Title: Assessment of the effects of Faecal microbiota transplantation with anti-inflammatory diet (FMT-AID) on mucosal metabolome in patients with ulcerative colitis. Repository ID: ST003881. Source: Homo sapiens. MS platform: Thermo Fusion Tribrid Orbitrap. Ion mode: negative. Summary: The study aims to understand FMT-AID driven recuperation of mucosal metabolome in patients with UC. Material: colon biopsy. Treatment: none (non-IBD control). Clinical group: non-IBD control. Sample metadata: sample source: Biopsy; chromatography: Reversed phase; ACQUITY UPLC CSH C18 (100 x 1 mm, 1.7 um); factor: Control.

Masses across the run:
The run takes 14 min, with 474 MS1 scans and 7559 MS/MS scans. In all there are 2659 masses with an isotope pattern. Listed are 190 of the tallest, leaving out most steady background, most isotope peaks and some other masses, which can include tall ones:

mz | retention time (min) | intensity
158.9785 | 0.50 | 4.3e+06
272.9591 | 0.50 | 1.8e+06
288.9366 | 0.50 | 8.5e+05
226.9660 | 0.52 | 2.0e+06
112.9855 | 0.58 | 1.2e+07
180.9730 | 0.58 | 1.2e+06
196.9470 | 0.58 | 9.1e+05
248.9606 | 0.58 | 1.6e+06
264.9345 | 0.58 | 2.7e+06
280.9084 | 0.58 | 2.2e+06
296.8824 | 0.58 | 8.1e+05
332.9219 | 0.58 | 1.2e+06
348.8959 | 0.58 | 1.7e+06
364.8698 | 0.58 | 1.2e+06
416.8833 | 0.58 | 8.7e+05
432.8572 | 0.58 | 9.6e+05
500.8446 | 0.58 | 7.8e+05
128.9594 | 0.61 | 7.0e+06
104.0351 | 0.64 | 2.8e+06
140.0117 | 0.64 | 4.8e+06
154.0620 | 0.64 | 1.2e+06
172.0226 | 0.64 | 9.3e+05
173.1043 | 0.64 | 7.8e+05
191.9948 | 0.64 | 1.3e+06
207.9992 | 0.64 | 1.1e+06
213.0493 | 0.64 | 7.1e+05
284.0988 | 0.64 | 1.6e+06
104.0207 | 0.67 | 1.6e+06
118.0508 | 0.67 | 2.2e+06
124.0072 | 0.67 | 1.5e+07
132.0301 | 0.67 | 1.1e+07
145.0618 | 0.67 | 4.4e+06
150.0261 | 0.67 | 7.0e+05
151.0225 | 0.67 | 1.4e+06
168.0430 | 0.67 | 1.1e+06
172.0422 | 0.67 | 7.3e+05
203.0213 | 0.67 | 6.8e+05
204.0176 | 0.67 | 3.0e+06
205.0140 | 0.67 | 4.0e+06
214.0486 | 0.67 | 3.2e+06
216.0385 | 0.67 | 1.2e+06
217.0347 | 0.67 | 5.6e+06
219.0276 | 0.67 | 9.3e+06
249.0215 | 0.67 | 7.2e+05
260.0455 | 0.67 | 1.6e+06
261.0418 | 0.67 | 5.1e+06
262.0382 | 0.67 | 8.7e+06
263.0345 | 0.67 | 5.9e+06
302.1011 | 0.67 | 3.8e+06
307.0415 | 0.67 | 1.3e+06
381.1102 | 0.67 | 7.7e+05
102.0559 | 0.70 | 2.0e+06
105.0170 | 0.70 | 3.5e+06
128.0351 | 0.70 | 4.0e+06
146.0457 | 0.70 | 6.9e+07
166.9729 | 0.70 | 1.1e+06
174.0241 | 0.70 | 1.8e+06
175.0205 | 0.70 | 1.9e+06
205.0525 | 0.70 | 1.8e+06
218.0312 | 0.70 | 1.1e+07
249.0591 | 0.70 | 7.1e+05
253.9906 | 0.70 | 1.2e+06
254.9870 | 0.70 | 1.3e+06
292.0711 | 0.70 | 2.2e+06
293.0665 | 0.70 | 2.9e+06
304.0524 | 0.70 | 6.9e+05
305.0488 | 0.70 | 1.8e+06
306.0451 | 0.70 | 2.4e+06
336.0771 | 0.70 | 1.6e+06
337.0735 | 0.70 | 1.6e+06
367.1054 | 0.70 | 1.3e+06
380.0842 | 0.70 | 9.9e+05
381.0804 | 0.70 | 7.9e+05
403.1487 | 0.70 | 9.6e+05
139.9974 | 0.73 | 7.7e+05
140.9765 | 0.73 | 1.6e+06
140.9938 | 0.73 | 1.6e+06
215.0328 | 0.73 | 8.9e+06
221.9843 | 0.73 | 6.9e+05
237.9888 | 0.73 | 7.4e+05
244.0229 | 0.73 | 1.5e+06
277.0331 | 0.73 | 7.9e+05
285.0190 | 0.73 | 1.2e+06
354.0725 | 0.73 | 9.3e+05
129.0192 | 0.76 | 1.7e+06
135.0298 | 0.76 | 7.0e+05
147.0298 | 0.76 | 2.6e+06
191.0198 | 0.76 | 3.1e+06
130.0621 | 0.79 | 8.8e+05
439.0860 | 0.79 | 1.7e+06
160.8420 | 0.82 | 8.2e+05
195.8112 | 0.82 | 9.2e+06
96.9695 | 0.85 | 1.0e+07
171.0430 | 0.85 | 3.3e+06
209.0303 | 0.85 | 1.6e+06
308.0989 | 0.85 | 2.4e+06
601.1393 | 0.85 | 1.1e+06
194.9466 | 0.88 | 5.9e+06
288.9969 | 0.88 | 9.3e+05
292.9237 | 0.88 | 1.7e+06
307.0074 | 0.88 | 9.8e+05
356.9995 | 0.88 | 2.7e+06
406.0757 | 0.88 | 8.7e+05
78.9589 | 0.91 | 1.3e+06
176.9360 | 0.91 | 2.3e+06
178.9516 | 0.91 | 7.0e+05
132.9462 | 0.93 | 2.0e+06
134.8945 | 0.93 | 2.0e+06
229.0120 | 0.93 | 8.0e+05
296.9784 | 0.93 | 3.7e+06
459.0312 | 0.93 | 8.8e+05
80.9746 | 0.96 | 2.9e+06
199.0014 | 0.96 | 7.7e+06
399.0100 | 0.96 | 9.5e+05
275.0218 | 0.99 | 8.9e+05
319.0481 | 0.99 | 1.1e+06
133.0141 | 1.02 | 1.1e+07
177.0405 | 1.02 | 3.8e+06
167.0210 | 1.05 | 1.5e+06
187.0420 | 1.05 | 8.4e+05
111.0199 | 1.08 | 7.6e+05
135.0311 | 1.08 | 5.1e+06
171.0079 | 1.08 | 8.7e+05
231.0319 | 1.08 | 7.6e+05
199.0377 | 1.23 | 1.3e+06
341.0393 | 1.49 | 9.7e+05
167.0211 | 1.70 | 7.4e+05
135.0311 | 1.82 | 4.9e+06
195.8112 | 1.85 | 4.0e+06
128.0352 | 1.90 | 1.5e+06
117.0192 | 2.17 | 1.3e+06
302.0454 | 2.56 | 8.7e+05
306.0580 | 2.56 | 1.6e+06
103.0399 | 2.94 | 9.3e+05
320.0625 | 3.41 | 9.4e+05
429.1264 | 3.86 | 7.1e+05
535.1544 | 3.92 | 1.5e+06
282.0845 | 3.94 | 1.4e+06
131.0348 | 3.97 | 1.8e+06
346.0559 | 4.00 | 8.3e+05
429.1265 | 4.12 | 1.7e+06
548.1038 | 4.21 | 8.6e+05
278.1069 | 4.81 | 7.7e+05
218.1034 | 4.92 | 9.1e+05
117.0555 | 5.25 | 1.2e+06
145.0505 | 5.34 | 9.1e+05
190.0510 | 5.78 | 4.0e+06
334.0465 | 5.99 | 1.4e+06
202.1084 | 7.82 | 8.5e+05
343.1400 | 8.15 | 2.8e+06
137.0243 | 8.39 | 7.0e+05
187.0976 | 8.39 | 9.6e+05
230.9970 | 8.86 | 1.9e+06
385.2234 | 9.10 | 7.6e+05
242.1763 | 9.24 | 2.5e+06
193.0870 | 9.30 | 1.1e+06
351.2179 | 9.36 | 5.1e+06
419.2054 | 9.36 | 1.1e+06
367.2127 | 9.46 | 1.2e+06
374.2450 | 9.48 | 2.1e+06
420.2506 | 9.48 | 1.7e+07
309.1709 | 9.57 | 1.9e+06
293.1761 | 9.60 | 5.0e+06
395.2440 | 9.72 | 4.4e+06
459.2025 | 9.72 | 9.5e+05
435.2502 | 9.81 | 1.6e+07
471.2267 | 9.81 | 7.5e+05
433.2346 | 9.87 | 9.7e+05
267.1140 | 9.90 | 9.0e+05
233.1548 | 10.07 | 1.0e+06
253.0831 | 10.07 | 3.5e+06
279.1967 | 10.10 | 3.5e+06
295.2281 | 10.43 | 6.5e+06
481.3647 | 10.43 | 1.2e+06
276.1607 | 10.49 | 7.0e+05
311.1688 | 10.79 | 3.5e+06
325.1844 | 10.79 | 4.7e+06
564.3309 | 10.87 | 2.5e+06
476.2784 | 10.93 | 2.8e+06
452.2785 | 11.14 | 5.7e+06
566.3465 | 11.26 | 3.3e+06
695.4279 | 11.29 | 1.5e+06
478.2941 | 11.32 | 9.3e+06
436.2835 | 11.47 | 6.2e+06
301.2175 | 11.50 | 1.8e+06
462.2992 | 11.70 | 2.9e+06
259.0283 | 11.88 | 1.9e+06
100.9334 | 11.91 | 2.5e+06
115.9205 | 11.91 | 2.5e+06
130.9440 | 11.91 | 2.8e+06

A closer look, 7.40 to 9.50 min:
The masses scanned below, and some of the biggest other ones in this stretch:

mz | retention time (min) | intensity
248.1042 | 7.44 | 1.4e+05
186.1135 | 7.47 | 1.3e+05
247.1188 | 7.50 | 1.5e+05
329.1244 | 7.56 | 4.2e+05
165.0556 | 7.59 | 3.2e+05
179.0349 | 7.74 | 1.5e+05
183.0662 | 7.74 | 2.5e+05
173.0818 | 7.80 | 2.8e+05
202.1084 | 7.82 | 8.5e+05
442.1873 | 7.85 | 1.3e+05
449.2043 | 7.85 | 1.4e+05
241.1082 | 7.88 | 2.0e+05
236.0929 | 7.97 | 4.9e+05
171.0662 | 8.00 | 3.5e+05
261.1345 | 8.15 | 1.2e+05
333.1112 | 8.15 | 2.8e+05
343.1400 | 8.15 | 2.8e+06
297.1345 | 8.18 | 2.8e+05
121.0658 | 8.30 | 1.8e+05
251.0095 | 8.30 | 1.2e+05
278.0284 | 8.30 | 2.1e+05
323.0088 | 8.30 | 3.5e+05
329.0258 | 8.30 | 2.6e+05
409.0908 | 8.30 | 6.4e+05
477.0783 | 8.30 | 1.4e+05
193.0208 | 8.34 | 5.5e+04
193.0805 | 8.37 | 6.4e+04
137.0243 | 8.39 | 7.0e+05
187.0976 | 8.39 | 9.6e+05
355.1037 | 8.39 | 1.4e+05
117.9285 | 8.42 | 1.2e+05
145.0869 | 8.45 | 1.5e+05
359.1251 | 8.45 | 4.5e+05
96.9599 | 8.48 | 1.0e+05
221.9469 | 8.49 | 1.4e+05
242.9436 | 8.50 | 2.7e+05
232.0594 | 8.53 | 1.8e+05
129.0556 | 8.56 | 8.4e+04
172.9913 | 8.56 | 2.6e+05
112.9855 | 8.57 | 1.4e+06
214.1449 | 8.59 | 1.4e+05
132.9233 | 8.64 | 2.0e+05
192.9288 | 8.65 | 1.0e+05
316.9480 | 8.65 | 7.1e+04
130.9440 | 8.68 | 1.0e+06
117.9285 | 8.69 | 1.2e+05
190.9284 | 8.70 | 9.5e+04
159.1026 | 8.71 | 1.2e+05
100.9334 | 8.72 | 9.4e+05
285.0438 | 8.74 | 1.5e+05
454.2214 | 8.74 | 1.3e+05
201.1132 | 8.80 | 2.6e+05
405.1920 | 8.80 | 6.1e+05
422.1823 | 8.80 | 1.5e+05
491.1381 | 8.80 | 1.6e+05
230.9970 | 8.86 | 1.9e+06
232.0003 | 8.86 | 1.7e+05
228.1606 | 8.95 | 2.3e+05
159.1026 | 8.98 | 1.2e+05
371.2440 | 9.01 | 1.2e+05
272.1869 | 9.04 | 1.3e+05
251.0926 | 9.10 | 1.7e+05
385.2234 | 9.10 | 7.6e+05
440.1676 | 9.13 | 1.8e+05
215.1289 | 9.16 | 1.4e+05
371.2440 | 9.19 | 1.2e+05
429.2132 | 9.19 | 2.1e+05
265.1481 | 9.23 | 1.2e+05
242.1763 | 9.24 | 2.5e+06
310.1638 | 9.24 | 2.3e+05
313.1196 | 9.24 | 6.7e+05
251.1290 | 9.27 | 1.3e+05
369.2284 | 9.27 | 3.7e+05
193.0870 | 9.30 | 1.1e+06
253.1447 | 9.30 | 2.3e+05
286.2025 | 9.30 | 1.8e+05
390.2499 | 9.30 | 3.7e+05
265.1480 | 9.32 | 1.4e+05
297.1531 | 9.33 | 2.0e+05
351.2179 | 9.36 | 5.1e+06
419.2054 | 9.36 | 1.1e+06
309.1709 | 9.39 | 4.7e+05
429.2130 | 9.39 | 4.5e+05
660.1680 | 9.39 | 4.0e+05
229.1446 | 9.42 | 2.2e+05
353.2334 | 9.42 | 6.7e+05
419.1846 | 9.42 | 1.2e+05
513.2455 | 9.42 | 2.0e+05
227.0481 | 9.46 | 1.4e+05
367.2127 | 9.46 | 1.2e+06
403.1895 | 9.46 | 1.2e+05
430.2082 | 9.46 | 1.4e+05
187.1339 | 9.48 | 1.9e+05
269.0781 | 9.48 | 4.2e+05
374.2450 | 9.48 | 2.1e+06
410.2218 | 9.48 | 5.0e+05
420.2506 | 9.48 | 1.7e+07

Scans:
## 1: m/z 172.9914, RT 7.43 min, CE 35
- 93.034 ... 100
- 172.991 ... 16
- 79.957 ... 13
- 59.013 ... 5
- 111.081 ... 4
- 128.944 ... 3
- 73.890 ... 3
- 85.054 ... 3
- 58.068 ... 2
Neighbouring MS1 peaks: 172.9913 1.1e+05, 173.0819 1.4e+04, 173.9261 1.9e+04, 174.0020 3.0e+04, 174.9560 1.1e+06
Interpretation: Best structure, with high confidence: Phenylsulfate, O=S(=O)(O)Oc1ccccc1 (C6H6O4S, [M-H]-).
Ranked candidates for C6H6O4S [M-H]-:
- Phenylsulfate, O=S(=O)(O)Oc1ccccc1 93%
- none of these 7%
Peaks:
- m/z 172.991 precursor
- m/z 93.034 C6H5O- (SO3 lost)
- m/z 59.013 C2H3O2- (C4H2O2S lost)

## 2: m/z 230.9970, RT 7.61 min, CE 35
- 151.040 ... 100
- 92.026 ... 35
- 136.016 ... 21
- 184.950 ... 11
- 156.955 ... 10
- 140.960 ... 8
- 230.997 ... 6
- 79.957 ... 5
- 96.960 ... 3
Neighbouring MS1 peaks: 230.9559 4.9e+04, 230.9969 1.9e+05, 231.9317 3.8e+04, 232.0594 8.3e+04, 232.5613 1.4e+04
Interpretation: C8H7O6S-; most likely C8H8O6S as [M-H]-. No structure assigned.
Ranked candidates for C8H8O6S [M-H]-:
- methyl-4-hydroxybenzoate O-sulfate, COC(=O)c1ccc(OS(=O)(=O)O)cc1 27%
- Vanillin-4-sulfate, COc1cc(C=O)ccc1OS(=O)(=O)O 4%
- COC(=O)c1cccc(OS(=O)(=O)O)c1 (in silico) 4%
- none of these 65%
Peaks:
- m/z 230.997 precursor
- m/z 151.040 C8H7O3- (SO3 lost)
- m/z 136.016 C7H4O3-•
- m/z 92.026 C6H4O-•

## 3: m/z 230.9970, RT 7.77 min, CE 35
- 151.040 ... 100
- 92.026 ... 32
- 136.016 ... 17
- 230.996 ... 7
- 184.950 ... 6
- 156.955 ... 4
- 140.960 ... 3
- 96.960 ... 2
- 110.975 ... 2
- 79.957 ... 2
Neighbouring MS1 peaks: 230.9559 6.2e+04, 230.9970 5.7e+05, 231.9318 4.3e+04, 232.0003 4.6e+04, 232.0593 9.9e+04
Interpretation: C8H7O6S-; most likely C8H8O6S as [M-H]-. No structure assigned.
Ranked candidates for C8H8O6S [M-H]-:
- methyl-4-hydroxybenzoate O-sulfate, COC(=O)c1ccc(OS(=O)(=O)O)cc1 27%
- Vanillin-4-sulfate, COc1cc(C=O)ccc1OS(=O)(=O)O 4%
- COC(=O)c1cccc(OS(=O)(=O)O)c1 (in silico) 4%
- none of these 65%
Peaks:
- m/z 230.996 precursor
- m/z 151.040 C8H7O3- (SO3 lost)
- m/z 136.016 C7H4O3-•
- m/z 92.026 C6H4O-•

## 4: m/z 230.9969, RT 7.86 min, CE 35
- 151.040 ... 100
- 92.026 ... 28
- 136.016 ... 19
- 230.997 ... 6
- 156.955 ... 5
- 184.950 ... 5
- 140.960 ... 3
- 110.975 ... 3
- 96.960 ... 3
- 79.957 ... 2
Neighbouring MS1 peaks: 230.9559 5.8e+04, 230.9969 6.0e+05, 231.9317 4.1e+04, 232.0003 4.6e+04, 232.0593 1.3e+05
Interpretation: C8H7O6S-; most likely C8H8O6S as [M-H]-. No structure assigned.
Ranked candidates for C8H8O6S [M-H]-:
- methyl-4-hydroxybenzoate O-sulfate, COC(=O)c1ccc(OS(=O)(=O)O)cc1 27%
- Vanillin-4-sulfate, COc1cc(C=O)ccc1OS(=O)(=O)O 4%
- COC(=O)c1cccc(OS(=O)(=O)O)c1 (in silico) 4%
- none of these 65%
Peaks:
- m/z 230.997 precursor
- m/z 151.040 C8H7O3- (SO3 lost)
- m/z 136.016 C7H4O3-•
- m/z 92.026 C6H4O-•

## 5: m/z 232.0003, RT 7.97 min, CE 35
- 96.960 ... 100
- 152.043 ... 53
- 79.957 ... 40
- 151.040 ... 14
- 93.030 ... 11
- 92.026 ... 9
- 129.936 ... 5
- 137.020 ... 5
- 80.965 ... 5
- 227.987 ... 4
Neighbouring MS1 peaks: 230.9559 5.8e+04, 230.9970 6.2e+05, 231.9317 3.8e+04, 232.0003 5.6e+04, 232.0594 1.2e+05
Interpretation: C8H7O6S-; most likely C8H8O6S as [M-H]-. No structure assigned. The selected precursor is its M+1 isotope peak. The spectrum may be mixed.

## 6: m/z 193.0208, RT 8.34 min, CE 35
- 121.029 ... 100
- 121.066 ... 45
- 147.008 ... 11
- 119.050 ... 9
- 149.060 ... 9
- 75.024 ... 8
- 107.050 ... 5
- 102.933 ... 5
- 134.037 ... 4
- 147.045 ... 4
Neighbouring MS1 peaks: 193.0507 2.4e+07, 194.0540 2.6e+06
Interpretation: Not annotated. The spectrum may be mixed.

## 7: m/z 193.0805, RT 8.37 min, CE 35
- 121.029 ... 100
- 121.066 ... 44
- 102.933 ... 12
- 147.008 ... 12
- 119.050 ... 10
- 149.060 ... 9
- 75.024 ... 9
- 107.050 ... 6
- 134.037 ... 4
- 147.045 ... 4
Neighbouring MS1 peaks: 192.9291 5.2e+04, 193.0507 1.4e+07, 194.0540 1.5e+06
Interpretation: No annotation. The spectrum may be mixed.

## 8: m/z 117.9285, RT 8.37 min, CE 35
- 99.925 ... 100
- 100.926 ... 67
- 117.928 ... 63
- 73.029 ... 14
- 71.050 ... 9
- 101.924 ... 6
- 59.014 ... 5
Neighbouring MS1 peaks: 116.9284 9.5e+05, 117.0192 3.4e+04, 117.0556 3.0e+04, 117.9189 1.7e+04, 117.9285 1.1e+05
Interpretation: Likely inorganic or metal-containing ion.

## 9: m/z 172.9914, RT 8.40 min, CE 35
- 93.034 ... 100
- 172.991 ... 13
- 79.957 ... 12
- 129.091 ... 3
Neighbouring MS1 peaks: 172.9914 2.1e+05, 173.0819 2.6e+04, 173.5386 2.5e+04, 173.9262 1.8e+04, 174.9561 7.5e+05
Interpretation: [M-H]- of C6H6O4S, probably Phenylsulfate, O=S(=O)(O)Oc1ccccc1.
Ranked candidates for C6H6O4S [M-H]-:
- Phenylsulfate, O=S(=O)(O)Oc1ccccc1 80%
- none of these 20%
Peaks:
- m/z 172.991 precursor
- m/z 93.034 C6H5O- (SO3 lost)

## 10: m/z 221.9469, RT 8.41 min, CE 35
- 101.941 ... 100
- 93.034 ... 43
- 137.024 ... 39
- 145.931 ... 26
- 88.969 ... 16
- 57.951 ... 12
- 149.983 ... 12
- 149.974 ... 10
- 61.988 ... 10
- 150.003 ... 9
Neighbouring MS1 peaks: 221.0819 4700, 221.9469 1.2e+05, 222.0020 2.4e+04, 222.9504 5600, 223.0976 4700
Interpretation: Likely metal adduct ion.

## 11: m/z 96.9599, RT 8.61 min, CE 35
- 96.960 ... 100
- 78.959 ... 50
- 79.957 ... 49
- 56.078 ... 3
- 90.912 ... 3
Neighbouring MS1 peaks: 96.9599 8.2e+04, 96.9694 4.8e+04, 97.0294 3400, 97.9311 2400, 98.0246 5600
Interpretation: Likely inorganic or metal-containing ion.

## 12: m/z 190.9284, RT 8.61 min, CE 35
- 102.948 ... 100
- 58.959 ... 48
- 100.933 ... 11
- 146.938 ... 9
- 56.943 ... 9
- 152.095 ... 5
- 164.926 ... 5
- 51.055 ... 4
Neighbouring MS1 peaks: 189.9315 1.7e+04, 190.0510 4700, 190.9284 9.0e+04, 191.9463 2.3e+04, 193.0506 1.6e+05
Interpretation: Likely inorganic or metal-containing ion.

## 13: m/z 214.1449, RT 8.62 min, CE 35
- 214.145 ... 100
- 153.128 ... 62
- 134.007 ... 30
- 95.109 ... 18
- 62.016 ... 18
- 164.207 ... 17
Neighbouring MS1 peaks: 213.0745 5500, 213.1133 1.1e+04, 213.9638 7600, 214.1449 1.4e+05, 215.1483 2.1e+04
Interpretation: Tentative composition C11H20NO3-.
Peaks:
- m/z 214.145 precursor
- m/z 153.128 C10H17O- (CH3NO2 lost)

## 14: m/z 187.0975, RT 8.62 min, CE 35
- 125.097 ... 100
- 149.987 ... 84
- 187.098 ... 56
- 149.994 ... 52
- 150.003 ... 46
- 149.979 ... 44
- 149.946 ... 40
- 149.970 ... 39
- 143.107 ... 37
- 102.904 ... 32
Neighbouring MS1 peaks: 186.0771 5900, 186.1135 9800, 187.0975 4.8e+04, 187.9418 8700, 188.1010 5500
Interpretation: The ion is C9H15O4-. This scan alone may not settle the call. Much of the strong signal is not assigned to this ion.

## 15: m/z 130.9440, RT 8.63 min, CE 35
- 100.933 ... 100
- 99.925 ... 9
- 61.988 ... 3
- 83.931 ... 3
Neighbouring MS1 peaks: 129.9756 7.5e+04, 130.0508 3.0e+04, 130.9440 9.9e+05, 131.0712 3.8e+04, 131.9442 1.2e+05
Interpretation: Likely inorganic or metal-containing ion.

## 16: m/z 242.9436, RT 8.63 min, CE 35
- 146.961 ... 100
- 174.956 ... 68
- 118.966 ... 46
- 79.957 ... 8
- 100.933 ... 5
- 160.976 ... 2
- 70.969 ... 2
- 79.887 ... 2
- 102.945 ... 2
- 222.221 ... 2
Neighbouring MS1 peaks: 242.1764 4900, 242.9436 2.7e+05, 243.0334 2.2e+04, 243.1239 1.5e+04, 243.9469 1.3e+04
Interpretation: Likely inorganic or metal-containing ion. This scan alone may not settle the call.

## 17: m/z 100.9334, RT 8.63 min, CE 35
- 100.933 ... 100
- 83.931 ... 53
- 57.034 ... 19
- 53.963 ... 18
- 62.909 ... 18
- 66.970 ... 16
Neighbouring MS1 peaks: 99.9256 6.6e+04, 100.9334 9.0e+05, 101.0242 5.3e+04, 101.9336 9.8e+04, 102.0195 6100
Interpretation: Likely inorganic or metal-containing ion.

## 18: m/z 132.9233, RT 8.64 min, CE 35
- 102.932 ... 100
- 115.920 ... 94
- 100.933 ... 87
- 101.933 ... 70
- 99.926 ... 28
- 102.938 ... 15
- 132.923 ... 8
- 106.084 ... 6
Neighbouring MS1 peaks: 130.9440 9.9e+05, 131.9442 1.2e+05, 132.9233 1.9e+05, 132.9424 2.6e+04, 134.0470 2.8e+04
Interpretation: Likely inorganic or metal-containing ion.

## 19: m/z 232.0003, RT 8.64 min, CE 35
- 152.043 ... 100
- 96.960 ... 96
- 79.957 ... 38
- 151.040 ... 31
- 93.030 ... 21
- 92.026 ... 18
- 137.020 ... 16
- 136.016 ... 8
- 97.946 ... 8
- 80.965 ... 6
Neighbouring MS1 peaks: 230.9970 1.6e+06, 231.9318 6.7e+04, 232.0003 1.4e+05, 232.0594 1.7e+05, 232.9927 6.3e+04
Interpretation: C8H7O6S-; most likely C8H8O6S as [M-H]-. No structure assigned. The selected precursor is its M+1 isotope peak. The spectrum may be mixed.

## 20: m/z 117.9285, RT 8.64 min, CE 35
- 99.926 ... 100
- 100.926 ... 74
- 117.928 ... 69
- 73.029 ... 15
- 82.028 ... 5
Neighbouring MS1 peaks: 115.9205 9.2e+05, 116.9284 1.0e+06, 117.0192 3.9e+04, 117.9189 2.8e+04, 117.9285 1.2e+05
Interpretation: Likely inorganic or metal-containing ion.

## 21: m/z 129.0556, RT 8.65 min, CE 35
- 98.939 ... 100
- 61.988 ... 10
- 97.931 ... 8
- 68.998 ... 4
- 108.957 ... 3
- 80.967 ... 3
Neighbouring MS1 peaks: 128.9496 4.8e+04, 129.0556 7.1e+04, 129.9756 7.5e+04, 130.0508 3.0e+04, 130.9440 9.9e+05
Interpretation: Tentative composition C6H9O3-. This scan alone may not settle the call. Much of the strong signal is not assigned to this ion. The spectrum may be mixed.

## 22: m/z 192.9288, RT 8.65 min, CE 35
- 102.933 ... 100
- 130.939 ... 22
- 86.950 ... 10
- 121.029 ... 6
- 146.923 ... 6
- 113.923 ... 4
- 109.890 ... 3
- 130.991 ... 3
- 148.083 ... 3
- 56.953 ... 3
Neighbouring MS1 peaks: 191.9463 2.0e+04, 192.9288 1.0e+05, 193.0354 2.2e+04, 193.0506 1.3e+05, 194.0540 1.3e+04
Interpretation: Likely inorganic or metal-containing ion. The spectrum may be mixed.

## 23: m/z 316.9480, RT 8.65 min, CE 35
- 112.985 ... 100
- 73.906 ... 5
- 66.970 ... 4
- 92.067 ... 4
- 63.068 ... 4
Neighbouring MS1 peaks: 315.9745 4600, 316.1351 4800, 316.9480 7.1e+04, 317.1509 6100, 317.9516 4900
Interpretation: Likely inorganic or metal-containing ion.

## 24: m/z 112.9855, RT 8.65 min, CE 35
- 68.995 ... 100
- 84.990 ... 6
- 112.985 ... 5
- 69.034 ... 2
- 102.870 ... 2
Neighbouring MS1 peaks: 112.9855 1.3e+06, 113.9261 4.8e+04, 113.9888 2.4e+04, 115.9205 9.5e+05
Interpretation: [M-H]- of C2HF3O2, probably Trifluoroacetic acid, O=C(O)C(F)(F)F.
Ranked candidates for C2HF3O2 [M-H]-:
- Trifluoroacetic acid, O=C(O)C(F)(F)F 81%
- none of these 19%
Peaks:
- m/z 112.985 precursor
- m/z 84.990 CF3O- (CO lost)
- m/z 68.995 CF3- (CO2 lost)

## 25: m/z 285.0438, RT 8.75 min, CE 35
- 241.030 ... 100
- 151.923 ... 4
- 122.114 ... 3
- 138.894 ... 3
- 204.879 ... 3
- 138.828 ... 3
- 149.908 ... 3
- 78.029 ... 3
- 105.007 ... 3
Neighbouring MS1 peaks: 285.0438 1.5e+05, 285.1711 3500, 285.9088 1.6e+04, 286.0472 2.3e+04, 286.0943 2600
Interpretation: Tentatively Oxazepam, O=C1Nc2ccc(Cl)cc2C(c2ccccc2)=NC1O (C15H11ClN2O2, [M-H]-).
Ranked candidates for C15H11ClN2O2 [M-H]-:
- Oxazepam, O=C1Nc2ccc(Cl)cc2C(c2ccccc2)=NC1O 61%
- demoxepam, O=C1C[N+]([O-])=C(c2ccccc2)c2cc(Cl)ccc2N1 5%
- none of these 34%
Peaks:
- m/z 241.030 C14H8ClNO-•

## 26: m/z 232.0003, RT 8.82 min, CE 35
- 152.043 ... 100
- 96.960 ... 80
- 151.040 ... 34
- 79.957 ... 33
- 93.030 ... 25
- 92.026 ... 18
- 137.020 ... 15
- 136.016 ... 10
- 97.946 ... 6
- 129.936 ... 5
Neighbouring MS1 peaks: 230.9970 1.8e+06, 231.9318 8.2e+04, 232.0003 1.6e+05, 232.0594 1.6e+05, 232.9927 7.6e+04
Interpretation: C8H7O6S-; most likely C8H8O6S as [M-H]-. No structure assigned. The selected precursor is its M+1 isotope peak. The spectrum may be mixed.

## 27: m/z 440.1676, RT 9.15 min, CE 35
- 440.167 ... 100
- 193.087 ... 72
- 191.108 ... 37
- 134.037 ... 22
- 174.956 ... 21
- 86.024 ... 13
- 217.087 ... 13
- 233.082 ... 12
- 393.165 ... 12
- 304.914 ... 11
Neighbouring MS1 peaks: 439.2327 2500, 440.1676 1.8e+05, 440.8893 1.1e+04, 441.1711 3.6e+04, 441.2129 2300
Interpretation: Formula candidates: C19H26N3O9- 0.87. If right, neutral C19H27N3O9, [M-H]-. Assuming C19H26N3O9-: fragments: 233.082 C13H13O4-, 217.087 C13H13O3-, 193.087 C11H13O3-, 191.108 C12H15O2-, 86.024 C3H4NO2-.

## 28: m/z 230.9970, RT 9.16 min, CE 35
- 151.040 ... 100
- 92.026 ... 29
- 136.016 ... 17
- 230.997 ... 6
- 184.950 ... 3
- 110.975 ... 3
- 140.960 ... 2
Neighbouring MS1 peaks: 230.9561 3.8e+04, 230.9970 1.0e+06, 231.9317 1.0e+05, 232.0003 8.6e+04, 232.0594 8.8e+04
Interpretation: C8H7O6S-; most likely C8H8O6S as [M-H]-. No structure assigned.
Ranked candidates for C8H8O6S [M-H]-:
- methyl-4-hydroxybenzoate O-sulfate, COC(=O)c1ccc(OS(=O)(=O)O)cc1 49%
- Vanillin-4-sulfate, COc1cc(C=O)ccc1OS(=O)(=O)O 4%
- COC(=O)c1cccc(OS(=O)(=O)O)c1 (in silico) 3%
- none of these 44%
Peaks:
- m/z 230.997 precursor
- m/z 151.040 C8H7O3- (SO3 lost)
- m/z 136.016 C7H4O3-•
- m/z 92.026 C6H4O-•

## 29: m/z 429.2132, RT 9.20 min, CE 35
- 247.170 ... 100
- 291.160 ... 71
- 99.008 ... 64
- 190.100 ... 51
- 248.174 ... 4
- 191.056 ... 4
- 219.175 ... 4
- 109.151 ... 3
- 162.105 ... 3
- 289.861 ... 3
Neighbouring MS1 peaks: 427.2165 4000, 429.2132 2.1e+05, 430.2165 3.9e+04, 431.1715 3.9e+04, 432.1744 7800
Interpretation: Tentative composition C21H33O9-.
Peaks:
- m/z 291.160 C17H23O4- (C4H10O5 lost)
- m/z 247.170 C16H23O2- (C5H10O7 lost)
- m/z 219.175 C15H23O-
- m/z 191.056 C7H11O6-
- m/z 190.100 C12H14O2-•
- m/z 99.008 C4H3O3-

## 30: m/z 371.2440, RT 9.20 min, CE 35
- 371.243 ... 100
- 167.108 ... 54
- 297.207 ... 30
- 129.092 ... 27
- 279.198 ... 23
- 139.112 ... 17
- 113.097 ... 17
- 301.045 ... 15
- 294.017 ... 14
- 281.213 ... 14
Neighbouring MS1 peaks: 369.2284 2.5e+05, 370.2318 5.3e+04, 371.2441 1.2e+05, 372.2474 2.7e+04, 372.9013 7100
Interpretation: The ion is C20H35O6-.
Peaks:
- m/z 371.243 precursor
- m/z 297.207 C17H29O4- (C3H6O2 lost)
- m/z 167.108 C10H15O2-
- m/z 139.112 C9H15O-
- m/z 129.092 C7H13O2-
- m/z 113.097 C7H13O-

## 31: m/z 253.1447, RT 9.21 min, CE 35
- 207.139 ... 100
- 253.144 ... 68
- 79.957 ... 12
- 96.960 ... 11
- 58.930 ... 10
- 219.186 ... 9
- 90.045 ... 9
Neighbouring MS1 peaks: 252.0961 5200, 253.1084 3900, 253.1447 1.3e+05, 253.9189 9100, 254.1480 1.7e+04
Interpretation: The ion is C14H21O4-.
Peaks:
- m/z 253.144 precursor
- m/z 207.139 C13H19O2- (CH2O2 lost)

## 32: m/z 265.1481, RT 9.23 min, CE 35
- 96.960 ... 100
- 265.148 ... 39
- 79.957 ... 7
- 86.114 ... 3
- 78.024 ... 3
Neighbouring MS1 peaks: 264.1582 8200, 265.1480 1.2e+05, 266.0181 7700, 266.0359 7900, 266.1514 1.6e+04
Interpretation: C12H25O4S-; most likely C12H26O4S as [M-H]-. No structure assigned. Class: Organic sulfuric acids and derivatives.
Peaks:
- m/z 265.148 precursor
- m/z 96.960 HO4S- (C12H24 lost)

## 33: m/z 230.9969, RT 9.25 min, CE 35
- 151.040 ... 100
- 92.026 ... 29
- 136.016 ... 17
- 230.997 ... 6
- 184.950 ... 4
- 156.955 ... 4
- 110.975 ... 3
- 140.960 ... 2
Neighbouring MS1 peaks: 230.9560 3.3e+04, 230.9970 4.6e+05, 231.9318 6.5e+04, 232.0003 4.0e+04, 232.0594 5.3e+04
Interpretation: C8H7O6S-; most likely C8H8O6S as [M-H]-. No structure assigned.
Ranked candidates for C8H8O6S [M-H]-:
- methyl-4-hydroxybenzoate O-sulfate, COC(=O)c1ccc(OS(=O)(=O)O)cc1 27%
- Vanillin-4-sulfate, COc1cc(C=O)ccc1OS(=O)(=O)O 4%
- COC(=O)c1cccc(OS(=O)(=O)O)c1 (in silico) 4%
- none of these 65%
Peaks:
- m/z 230.997 precursor
- m/z 151.040 C8H7O3- (SO3 lost)
- m/z 136.016 C7H4O3-•
- m/z 92.026 C6H4O-•

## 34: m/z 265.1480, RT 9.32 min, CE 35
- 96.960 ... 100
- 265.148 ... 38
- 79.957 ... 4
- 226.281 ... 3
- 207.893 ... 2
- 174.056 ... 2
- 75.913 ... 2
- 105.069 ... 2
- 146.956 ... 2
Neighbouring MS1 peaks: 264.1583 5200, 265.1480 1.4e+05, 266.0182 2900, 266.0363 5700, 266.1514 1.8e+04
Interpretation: C12H25O4S-; most likely C12H26O4S as [M-H]-. No structure assigned. Class: Organic sulfuric acids and derivatives.
Peaks:
- m/z 265.148 precursor
- m/z 96.960 HO4S- (C12H24 lost)

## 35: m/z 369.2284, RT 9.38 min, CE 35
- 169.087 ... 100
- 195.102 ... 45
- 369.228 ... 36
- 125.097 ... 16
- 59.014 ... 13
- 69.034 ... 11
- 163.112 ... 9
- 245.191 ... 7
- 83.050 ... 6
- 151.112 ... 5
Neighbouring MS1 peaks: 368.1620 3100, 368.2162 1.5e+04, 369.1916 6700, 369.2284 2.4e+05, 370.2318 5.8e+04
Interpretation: TXB2, C20H34O6, [M-H]-, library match (level 2). SMILES CCCCCC(O)C=CC1OC(O)CC(O)C1CC=CCCCC(=O)O.
Peaks:
- m/z 369.228 precursor
- m/z 195.102 C11H15O3- (C9H18O3 lost)
- m/z 169.087 C9H13O3-
- m/z 151.112 C10H15O-
- m/z 125.097 C8H13O-
- m/z 69.034 C4H5O-
- m/z 59.014 C2H3O2- acetate or sugar cross-ring ion

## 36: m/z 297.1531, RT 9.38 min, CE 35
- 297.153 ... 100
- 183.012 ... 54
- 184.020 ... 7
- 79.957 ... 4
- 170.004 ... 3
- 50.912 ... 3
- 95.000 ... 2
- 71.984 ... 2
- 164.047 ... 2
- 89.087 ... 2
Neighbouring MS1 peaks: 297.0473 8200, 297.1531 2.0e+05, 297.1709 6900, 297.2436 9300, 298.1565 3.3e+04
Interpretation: C16H25O3S-; most likely C16H26O3S as [M-H]-. No structure assigned.
Ranked candidates for C16H26O3S [M-H]-:
- 4-decan-3-ylbenzenesulfonic acid, CCCCCCCC(CC)c1ccc(S(=O)(=O)O)cc1 18%
- 4-decan-2-ylbenzenesulfonic acid, CCCCCCCCC(C)c1ccc(S(=O)(=O)O)cc1 7%
- 4-decylbenzenesulfonic acid, CCCCCCCCCCc1ccc(S(=O)(=O)O)cc1 5%
- 4-decan-5-ylbenzenesulfonic acid, CCCCCC(CCCC)c1ccc(S(=O)(=O)O)cc1 4%
- C10-LAS, CCCCCCC(CCC)c1ccc(S(=O)(=O)O)cc1 4%
- none of these 62%
Peaks:
- m/z 297.153 precursor
- m/z 184.020 C8H8O3S-•
- m/z 183.012 C8H7O3S- (C8H18 lost)

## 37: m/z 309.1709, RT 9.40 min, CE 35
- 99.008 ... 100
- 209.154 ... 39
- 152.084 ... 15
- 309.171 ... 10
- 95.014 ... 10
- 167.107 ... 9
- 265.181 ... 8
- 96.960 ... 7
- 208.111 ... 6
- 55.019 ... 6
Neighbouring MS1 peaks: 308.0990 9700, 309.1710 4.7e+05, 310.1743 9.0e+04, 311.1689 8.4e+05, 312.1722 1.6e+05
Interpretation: The ion is C17H25O5-.
Peaks:
- m/z 309.171 precursor
- m/z 265.181 C16H25O3- (CO2 lost)
- m/z 209.154 C13H21O2- (C4H4O3 lost)
- m/z 167.107 C10H15O2- (C7H10O3 lost)
- m/z 152.084 C9H12O2-•
- m/z 99.008 C4H3O3-
- m/z 95.014 C5H3O2-
- m/z 55.019 C3H3O-

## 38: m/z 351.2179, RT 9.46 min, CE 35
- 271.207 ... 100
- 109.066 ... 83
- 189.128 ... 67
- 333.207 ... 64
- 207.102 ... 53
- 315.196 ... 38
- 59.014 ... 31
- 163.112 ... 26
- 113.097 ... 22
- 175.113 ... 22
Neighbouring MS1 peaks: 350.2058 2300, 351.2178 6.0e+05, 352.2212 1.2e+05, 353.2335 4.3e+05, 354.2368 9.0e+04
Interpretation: Neutral formula C20H32O5 ([M-H]-); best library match Prostaglandin E2, SMILES C(CCC)CC(O)C=CC1C(O)CC(=O)C1CC=CCCCC(=O)O. Could also be prostaglandin h2 (CCCCCC(O)C=CC1C2CC(OO2)C1CC=CCCCC(=O)O).
Peaks:
- m/z 333.207 C20H29O4- (H2O lost)
- m/z 315.196 C20H27O3- (2 H2O lost)
- m/z 271.207 C19H27O- (CH4O4 lost)
- m/z 207.102 C12H15O3- (C8H16O2 lost)
- m/z 189.128 C13H17O- (C7H14O4 lost)
- m/z 175.113 C12H15O- (C8H16O4 lost)
- m/z 163.112 C11H15O- (C9H16O4 lost)
- m/z 113.097 C7H13O-
- m/z 109.066 C7H9O-
- m/z 59.014 C2H3O2-

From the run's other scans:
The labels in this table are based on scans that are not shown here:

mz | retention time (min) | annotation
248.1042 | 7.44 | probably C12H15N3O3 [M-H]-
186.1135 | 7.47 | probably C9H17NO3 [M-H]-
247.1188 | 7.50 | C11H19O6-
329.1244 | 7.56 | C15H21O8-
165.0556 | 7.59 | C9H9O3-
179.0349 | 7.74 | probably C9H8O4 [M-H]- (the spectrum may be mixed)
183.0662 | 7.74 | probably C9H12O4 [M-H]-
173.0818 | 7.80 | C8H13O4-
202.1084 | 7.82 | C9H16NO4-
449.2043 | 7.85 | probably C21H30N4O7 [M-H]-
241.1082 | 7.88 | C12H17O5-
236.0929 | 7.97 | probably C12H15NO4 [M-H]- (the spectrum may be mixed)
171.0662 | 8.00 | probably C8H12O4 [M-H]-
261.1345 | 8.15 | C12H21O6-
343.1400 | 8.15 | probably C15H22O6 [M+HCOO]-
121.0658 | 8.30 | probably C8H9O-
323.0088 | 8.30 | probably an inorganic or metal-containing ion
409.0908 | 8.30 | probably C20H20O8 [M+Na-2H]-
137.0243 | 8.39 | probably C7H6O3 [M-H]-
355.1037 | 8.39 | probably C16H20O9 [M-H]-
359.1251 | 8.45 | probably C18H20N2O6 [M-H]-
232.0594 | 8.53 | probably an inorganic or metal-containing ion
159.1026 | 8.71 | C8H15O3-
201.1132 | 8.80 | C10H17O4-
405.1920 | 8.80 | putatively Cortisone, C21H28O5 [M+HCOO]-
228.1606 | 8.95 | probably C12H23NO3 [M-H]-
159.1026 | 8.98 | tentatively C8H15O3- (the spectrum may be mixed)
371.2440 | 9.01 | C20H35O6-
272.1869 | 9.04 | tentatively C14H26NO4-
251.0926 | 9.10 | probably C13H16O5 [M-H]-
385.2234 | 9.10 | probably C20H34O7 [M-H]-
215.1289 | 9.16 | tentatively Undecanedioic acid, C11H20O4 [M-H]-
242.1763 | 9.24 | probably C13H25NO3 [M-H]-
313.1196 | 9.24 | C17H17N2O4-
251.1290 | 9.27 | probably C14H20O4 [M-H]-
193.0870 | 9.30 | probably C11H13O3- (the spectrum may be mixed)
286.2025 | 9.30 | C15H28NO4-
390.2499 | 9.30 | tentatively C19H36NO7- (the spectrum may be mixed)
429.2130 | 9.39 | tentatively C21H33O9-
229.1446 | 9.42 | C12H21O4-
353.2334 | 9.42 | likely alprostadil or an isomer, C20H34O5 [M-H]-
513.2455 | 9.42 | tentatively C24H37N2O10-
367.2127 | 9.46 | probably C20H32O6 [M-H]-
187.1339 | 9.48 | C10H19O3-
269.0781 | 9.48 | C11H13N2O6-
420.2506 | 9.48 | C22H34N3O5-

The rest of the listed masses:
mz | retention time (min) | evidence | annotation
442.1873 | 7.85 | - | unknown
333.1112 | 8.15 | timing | probably [M+Cl]- of the molecule that gives 343.1400 (C15H22O6)
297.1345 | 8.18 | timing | probably [M-H]- of the molecule that gives 343.1400 (C15H22O6)
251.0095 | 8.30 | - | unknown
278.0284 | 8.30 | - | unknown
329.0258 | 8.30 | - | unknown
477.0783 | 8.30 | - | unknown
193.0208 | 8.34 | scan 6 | unknown
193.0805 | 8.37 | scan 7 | unknown
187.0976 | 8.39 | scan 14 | probably C9H15O4- (the spectrum may be mixed)
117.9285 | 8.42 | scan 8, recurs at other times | probably an inorganic or metal-containing ion (perhaps background, or a peak's tail)
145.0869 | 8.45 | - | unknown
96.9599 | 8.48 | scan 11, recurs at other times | probably an inorganic or metal-containing ion (perhaps background, or a peak's tail)
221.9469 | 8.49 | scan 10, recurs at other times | probably a metal adduct ion (perhaps background, or a peak's tail)
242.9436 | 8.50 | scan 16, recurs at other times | probably an inorganic or metal-containing ion (perhaps background, or a peak's tail)
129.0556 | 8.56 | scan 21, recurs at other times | tentatively C6H9O3- (the spectrum may be mixed) (perhaps background, or a peak's tail)
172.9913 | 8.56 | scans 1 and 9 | Phenylsulfate, C6H6O4S [M-H]-
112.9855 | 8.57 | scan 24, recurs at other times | likely Trifluoroacetic acid, C2HF3O2 [M-H]-, usually a lab contaminant (perhaps background, or a peak's tail)
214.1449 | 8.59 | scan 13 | tentatively C11H20NO3-
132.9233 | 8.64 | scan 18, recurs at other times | probably an inorganic or metal-containing ion (perhaps background, or a peak's tail)
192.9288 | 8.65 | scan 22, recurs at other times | probably an inorganic or metal-containing ion (perhaps background, or a peak's tail)
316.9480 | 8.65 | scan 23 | probably an inorganic or metal-containing ion
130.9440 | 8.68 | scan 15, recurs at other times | probably an inorganic or metal-containing ion (perhaps background, or a peak's tail)
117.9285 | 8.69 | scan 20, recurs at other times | probably an inorganic or metal-containing ion (perhaps background, or a peak's tail)
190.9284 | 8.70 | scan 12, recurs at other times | probably an inorganic or metal-containing ion (perhaps background, or a peak's tail)
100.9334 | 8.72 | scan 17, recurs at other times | probably an inorganic or metal-containing ion (perhaps background, or a peak's tail)
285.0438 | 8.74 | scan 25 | tentatively Oxazepam, C15H11ClN2O2 [M-H]-
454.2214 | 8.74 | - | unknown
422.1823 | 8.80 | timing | probably [M+NO3]- of the molecule that gives 405.1920 (putatively Cortisone)
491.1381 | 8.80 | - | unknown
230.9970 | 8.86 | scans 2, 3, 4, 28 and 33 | probably C8H8O6S [M-H]-
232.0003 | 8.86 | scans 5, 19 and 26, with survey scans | probably an isotope peak of 230.9970
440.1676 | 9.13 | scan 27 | unknown
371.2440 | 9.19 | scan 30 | C20H35O6-
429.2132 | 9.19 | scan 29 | tentatively C21H33O9-
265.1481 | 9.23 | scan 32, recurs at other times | probably C12H26O4S [M-H]- (perhaps background, or a peak's tail)
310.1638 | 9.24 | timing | probably [M-H+HCOONa]- of the molecule that gives 242.1763 (C13H25NO3)
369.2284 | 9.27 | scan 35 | putatively TXB2, C20H34O6 [M-H]-
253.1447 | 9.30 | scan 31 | C14H21O4-
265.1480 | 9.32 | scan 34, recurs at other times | probably C12H26O4S [M-H]- (perhaps background, or a peak's tail)
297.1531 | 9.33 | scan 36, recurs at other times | probably C16H26O3S [M-H]- (perhaps background, or a peak's tail)
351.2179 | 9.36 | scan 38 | putatively Prostaglandin E2 or an isomer, C20H32O5 [M-H]-
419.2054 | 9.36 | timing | probably [M-H+HCOONa]- of the molecule that gives 351.2179 (putatively Prostaglandin E2 or an isomer)
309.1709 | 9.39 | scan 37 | C17H25O5-
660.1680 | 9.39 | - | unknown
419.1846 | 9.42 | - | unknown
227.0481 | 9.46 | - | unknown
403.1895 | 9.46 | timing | probably [M+Cl]- of the molecule that gives 367.2127 (C20H32O6)
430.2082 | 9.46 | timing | probably [M+NO3]- of the molecule that gives 367.2127 (C20H32O6)
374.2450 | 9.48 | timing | probably [M-H]- of the molecule that gives 420.2506 (C21H33N3O3)
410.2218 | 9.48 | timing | probably [M+Cl]- of the molecule that gives 420.2506 (C21H33N3O3)

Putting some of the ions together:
- At 8.15 min, 3 masses probably come from one molecule, C15H22O6: 343.1400 [M+HCOO]-, 297.1345 [M-H]- and 333.1112 [M+Cl]-.
- At 8.80 min, 2 masses probably come from one molecule, putatively Cortisone (C21H28O5): 405.1920 [M+HCOO]- and 422.1823 [M+NO3]-.
- At 9.24 min, 2 masses probably come from one molecule, C13H25NO3: 242.1763 [M-H]- and 310.1638 [M-H+HCOONa]-.
- At 9.36 min, 2 masses probably come from one molecule, putatively Prostaglandin E2 or an isomer (C20H32O5): 351.2179 [M-H]- and 419.2054 [M-H+HCOONa]-.
- At 9.46 min, 3 masses probably come from one molecule, C20H32O6: 367.2127 [M-H]-, 403.1895 [M+Cl]- and 430.2082 [M+NO3]-.
- At 9.48 min, 3 masses probably come from one molecule, C21H33N3O3: 420.2506 [M+HCOO]-, 374.2450 [M-H]- and 410.2218 [M+Cl]-.